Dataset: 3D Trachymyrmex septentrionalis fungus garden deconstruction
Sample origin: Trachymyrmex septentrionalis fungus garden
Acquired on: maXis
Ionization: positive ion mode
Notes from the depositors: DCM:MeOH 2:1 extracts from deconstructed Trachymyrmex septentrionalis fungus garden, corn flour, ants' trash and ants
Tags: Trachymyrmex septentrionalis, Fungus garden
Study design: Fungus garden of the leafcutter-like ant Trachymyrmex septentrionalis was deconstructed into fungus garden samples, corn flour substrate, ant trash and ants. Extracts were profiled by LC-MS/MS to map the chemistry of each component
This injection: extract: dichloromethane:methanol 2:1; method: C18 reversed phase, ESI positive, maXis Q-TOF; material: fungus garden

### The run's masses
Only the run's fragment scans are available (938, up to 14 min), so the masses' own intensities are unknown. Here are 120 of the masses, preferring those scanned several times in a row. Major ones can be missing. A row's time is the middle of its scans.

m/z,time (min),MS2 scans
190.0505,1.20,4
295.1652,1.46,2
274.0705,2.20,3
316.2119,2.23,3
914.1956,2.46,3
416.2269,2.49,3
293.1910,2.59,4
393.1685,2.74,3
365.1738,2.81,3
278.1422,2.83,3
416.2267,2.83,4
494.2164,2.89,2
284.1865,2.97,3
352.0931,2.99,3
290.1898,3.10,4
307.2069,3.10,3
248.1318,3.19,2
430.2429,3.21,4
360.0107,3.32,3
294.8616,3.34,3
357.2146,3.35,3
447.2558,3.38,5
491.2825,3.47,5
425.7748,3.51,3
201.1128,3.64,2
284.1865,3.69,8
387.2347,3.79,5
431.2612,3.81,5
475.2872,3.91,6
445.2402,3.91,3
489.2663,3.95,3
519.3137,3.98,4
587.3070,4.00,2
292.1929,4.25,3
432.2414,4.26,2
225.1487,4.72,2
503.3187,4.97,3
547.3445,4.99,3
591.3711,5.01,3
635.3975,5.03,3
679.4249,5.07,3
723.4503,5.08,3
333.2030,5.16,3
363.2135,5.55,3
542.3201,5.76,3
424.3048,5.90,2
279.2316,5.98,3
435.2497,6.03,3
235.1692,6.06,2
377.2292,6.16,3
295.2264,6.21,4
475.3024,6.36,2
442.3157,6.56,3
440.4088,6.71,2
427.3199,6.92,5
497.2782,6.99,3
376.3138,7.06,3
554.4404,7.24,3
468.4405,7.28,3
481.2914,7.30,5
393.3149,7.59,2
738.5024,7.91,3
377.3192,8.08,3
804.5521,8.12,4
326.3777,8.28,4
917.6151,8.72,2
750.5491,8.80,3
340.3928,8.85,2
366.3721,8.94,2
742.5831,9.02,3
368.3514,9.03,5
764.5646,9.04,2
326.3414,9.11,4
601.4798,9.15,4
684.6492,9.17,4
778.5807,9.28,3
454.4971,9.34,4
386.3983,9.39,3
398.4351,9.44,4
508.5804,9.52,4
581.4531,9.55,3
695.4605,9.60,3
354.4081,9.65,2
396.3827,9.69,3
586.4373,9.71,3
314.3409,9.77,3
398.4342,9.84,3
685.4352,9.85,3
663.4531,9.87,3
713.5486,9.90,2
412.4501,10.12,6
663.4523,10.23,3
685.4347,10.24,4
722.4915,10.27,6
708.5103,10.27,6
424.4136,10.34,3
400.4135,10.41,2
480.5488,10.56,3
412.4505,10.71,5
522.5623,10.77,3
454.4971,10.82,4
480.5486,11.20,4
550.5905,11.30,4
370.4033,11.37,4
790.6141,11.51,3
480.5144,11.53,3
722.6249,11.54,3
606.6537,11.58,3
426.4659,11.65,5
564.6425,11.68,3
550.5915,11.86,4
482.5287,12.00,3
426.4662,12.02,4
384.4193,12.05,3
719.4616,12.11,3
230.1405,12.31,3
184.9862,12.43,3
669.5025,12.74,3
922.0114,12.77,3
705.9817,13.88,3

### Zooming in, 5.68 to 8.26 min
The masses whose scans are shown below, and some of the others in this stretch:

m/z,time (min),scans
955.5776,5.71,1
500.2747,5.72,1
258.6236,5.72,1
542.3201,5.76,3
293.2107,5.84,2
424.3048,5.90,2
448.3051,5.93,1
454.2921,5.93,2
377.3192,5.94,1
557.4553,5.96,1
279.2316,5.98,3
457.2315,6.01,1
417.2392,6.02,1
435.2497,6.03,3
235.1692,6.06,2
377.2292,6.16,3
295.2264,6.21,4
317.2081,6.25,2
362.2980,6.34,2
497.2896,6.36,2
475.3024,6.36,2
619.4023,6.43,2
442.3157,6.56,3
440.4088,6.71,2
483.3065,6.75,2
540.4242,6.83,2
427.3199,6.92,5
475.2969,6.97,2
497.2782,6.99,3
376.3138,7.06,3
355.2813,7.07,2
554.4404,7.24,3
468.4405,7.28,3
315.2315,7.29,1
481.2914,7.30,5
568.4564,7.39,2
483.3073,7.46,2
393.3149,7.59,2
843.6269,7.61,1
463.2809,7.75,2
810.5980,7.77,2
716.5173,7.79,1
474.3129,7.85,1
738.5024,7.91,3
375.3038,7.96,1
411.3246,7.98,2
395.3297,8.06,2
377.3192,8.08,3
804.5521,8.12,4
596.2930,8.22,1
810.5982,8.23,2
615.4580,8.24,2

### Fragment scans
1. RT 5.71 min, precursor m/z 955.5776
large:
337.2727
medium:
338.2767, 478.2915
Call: Ion formula probably C46H89N2O14P2+. Likely class: Glycerophospholipids.

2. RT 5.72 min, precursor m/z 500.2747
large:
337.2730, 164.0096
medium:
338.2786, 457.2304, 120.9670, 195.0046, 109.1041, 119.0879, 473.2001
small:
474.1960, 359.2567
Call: Assigned product ions: 359.2567 C21H36NaO3+, 164.0096 C2H8NNaO4P+. Probably LPE 18:2, C23H44NO7P, as [M+Na]+.

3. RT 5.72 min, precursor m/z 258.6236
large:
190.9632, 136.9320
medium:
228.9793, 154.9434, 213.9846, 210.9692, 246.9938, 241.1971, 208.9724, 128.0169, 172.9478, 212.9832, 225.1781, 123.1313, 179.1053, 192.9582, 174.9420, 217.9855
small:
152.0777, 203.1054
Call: Reads as inorganic or metal-containing ion.

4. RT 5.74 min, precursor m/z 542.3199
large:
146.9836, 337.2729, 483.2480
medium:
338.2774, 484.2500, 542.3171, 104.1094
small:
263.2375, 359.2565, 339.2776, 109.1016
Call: Mass differences fit C3H9N to 483.2480. Fragment formulas: 483.2480 C23H41NaO7P+, 263.2375 C18H31O+, 146.9836 C4H4O4P+. Ion C26H50NNaO7P+, likely [M+Na]+ of C26H50NO7P; structure open. Likely class: Glycerophospholipids.

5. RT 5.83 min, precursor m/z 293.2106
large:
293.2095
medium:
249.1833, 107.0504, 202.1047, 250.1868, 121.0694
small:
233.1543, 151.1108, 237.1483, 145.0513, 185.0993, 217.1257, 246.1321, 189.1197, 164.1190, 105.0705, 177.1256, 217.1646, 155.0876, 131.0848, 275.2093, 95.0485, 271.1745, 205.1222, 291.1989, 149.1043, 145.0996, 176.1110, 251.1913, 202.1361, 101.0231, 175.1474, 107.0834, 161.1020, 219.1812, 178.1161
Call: Mass differences fit C4H8 to 237.1483. Small ions: 107.0504 C7H7O+, 105.0705 C8H9+, 101.0231 C4H5O3+.

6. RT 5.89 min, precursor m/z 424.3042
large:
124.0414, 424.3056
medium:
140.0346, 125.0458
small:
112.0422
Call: Ion formula probably C24H42NO5+. This scan alone may not settle the call. Much of the strong signal is not assigned to this ion.

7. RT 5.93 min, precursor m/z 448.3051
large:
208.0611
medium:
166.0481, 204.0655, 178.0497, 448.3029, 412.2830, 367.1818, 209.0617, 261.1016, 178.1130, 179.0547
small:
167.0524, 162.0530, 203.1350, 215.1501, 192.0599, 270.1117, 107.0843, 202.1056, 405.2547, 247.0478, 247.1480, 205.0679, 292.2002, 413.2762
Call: Ion formula probably C26H42NO5+.

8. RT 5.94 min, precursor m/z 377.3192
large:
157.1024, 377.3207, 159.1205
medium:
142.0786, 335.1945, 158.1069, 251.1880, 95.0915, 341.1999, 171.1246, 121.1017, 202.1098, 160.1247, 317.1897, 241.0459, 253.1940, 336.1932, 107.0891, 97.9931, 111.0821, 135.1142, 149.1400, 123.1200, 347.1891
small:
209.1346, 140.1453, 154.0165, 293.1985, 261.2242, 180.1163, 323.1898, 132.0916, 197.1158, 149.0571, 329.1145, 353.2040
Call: Ion formula probably C28H41+.

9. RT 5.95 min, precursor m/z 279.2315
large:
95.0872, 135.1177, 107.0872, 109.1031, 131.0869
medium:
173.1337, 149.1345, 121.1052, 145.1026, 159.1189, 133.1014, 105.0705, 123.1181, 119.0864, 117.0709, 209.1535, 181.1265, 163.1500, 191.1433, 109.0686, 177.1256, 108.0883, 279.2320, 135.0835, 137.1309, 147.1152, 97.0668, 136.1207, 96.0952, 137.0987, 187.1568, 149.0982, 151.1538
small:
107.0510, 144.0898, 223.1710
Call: The ion is C18H31O2+. This scan alone may not settle the call. Much of the strong signal is not assigned to this ion.

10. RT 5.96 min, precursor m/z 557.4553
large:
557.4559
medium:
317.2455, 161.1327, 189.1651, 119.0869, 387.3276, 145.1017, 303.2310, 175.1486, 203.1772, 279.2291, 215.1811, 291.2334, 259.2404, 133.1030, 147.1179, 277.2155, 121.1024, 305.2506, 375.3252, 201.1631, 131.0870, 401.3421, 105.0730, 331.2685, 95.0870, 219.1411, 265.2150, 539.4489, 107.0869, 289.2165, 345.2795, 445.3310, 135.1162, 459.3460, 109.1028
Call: Mass differences fit H2O to 539.4489. Ion formula probably C36H61O4+. This scan alone may not settle the call.

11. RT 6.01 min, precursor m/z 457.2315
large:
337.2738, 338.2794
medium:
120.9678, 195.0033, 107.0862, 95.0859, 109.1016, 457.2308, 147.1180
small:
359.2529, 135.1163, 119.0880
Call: Peaks explained: 337.2738 C19H38NaO3+, 195.0033 C3H9NaO6P+. Tentatively the lipid LPA 18:2 (C21H39O7P, [M+Na]+).

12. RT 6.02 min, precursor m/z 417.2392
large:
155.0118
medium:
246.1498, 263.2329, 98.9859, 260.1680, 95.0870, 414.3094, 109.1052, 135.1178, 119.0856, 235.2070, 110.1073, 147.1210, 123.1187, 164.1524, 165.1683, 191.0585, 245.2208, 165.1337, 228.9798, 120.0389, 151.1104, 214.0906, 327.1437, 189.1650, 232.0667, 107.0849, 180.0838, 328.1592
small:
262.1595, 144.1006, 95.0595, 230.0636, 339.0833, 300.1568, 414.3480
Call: Ion formula probably C21H38O6P+. This ion alone may not settle the call.

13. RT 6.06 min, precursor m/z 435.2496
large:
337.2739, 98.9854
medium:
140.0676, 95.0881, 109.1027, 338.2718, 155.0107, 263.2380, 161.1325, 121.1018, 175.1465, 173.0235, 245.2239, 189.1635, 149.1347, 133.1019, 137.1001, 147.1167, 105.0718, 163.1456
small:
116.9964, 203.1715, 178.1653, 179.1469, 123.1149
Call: Elutes with scan 11, and together they fit one molecule, C21H39O7P, as [M+Na]+ there and [M+H]+ here. Mass differences fit H3PO4 to 337.2739. Fragments: 337.2739 C21H37O3+, 109.1027 C8H13+, 98.9854 H4O4P+. Probably LPA 18:2, C21H39O7P, as [M+H]+.

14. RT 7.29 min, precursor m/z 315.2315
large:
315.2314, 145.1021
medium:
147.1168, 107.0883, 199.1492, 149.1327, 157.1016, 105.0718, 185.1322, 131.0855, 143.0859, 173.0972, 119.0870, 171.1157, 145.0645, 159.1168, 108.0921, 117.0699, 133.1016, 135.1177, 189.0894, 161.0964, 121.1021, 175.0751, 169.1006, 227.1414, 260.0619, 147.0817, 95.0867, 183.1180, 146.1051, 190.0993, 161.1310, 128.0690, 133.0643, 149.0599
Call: Assigned ions: 199.1492 C15H19+, 185.1322 C14H17+, 157.1016 C12H13+, 149.1327 C11H17+, 147.1168 C11H15+, 145.1021 C11H13+. The ion is C21H31O2+.

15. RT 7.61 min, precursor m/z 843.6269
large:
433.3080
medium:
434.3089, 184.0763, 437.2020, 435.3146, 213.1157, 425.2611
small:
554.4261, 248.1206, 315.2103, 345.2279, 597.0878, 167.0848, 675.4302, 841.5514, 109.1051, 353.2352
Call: Ion formula probably C56H84NaO4+. This ion alone may not settle the call.

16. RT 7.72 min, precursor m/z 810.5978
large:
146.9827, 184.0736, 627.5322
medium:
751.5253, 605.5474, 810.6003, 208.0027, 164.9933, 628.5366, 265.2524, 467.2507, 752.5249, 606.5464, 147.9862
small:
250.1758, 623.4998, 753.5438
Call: Mass differences fit C3H9N to 751.5253. Ion formula probably C44H86NNaO8P+. This scan alone may not settle the call.

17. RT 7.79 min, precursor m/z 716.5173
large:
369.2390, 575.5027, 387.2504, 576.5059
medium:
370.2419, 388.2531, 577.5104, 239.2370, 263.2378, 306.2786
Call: Fragments: 575.5027 C37H67O4+, 387.2504 C17H40O7P+, 369.2390 C17H38O6P+, 306.2786 C20H36NO+, 263.2378 C18H31O+, 239.2370 C16H31O+. The ion is C39H75NO8P+. Likely class: Glycerophospholipids.

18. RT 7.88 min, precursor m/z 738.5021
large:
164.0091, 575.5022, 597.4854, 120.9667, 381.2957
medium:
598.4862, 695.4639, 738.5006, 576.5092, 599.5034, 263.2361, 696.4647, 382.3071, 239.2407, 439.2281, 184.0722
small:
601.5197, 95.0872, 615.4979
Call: Fragments: 695.4639 C37H69NaO8P+, 615.4979 C37H68NaO5+, 601.5197 C37H70NaO4+, 599.5034 C37H68NaO4+, 164.0091 C2H8NNaO4P+. The ion is C39H74NNaO8P+. Likely class: Glycerophospholipids.

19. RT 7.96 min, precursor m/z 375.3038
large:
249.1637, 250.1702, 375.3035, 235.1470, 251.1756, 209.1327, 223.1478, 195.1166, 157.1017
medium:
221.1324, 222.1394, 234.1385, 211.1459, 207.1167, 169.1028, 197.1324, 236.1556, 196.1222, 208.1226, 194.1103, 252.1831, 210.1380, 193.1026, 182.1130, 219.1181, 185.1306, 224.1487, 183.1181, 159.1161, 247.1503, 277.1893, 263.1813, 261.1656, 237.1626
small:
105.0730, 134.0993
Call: The ion is C28H39+. Possibly formed in the source.

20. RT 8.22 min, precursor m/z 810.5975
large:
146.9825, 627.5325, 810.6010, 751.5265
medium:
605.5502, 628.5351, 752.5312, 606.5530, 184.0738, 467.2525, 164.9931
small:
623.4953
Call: Fragment formulas: 751.5265 C41H77NaO8P+, 467.2525 C23H41NaO6P+, 146.9825 C2H5NaO4P+. The ion is C44H86NNaO8P+. Likely class: Glycerophospholipids.

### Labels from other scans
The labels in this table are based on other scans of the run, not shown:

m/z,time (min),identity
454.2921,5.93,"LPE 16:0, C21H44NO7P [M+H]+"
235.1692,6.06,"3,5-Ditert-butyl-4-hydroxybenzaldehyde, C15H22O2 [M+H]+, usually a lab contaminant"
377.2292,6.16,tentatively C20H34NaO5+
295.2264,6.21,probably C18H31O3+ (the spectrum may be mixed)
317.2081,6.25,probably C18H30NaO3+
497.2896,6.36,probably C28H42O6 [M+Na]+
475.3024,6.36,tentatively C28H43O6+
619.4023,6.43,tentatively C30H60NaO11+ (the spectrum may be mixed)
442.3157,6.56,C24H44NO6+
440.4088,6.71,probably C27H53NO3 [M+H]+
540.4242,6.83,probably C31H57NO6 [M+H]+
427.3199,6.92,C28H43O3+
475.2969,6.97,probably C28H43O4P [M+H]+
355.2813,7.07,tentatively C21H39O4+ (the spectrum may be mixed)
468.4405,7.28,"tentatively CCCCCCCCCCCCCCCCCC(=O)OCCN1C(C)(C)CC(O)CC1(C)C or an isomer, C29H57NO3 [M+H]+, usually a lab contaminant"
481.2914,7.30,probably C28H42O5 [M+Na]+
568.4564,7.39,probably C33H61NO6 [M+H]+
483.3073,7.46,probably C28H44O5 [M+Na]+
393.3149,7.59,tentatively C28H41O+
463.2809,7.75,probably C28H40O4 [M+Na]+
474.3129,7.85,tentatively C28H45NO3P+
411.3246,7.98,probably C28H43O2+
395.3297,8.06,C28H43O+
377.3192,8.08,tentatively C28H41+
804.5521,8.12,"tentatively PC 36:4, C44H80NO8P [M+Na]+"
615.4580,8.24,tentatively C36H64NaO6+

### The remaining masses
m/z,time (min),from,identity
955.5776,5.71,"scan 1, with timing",probably [2M+H]+ of the molecule that gives 500.2747 (likely LPE 18:2)
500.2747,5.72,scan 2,"likely LPE 18:2, C23H44NO7P [M+Na]+"
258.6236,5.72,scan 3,probably an inorganic or metal-containing ion
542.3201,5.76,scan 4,probably C26H50NO7P [M+Na]+
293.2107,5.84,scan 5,unknown
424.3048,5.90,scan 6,tentatively C24H42NO5+ (the spectrum may be mixed)
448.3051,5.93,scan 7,tentatively C26H42NO5+
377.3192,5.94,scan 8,tentatively C28H41+
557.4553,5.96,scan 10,tentatively C36H61O4+
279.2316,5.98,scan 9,probably C18H31O2+ (the spectrum may be mixed)
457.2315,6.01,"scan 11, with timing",probably [M+Na]+ of the molecule that gives 435.2497 (likely LPA 18:2)
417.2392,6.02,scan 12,tentatively C21H38O6P+
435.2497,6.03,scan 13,"likely LPA 18:2, C21H39O7P [M+H]+"
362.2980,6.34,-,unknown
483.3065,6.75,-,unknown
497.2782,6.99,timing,probably [M+Na]+ of the molecule that gives 475.2969 (C28H43O4P)
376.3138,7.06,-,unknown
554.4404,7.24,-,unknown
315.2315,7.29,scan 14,C21H31O2+
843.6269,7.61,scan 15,tentatively C56H84NaO4+
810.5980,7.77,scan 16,tentatively C44H86NNaO8P+
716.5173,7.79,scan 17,C39H75NO8P+
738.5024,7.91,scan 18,C39H74NNaO8P+
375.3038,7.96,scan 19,probably C28H39+
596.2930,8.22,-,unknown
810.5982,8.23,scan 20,C44H86NNaO8P+

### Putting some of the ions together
- At 5.72 min, 2 masses probably come from one molecule, likely LPE 18:2 (C23H44NO7P): 500.2747 [M+Na]+ and 955.5776 [2M+H]+.
- At 6.03 min, 2 masses probably come from one molecule, likely LPA 18:2 (C21H39O7P): 435.2497 [M+H]+ and 457.2315 [M+Na]+.
- At 6.97 min, 2 masses probably come from one molecule, C28H43O4P: 475.2969 [M+H]+ and 497.2782 [M+Na]+.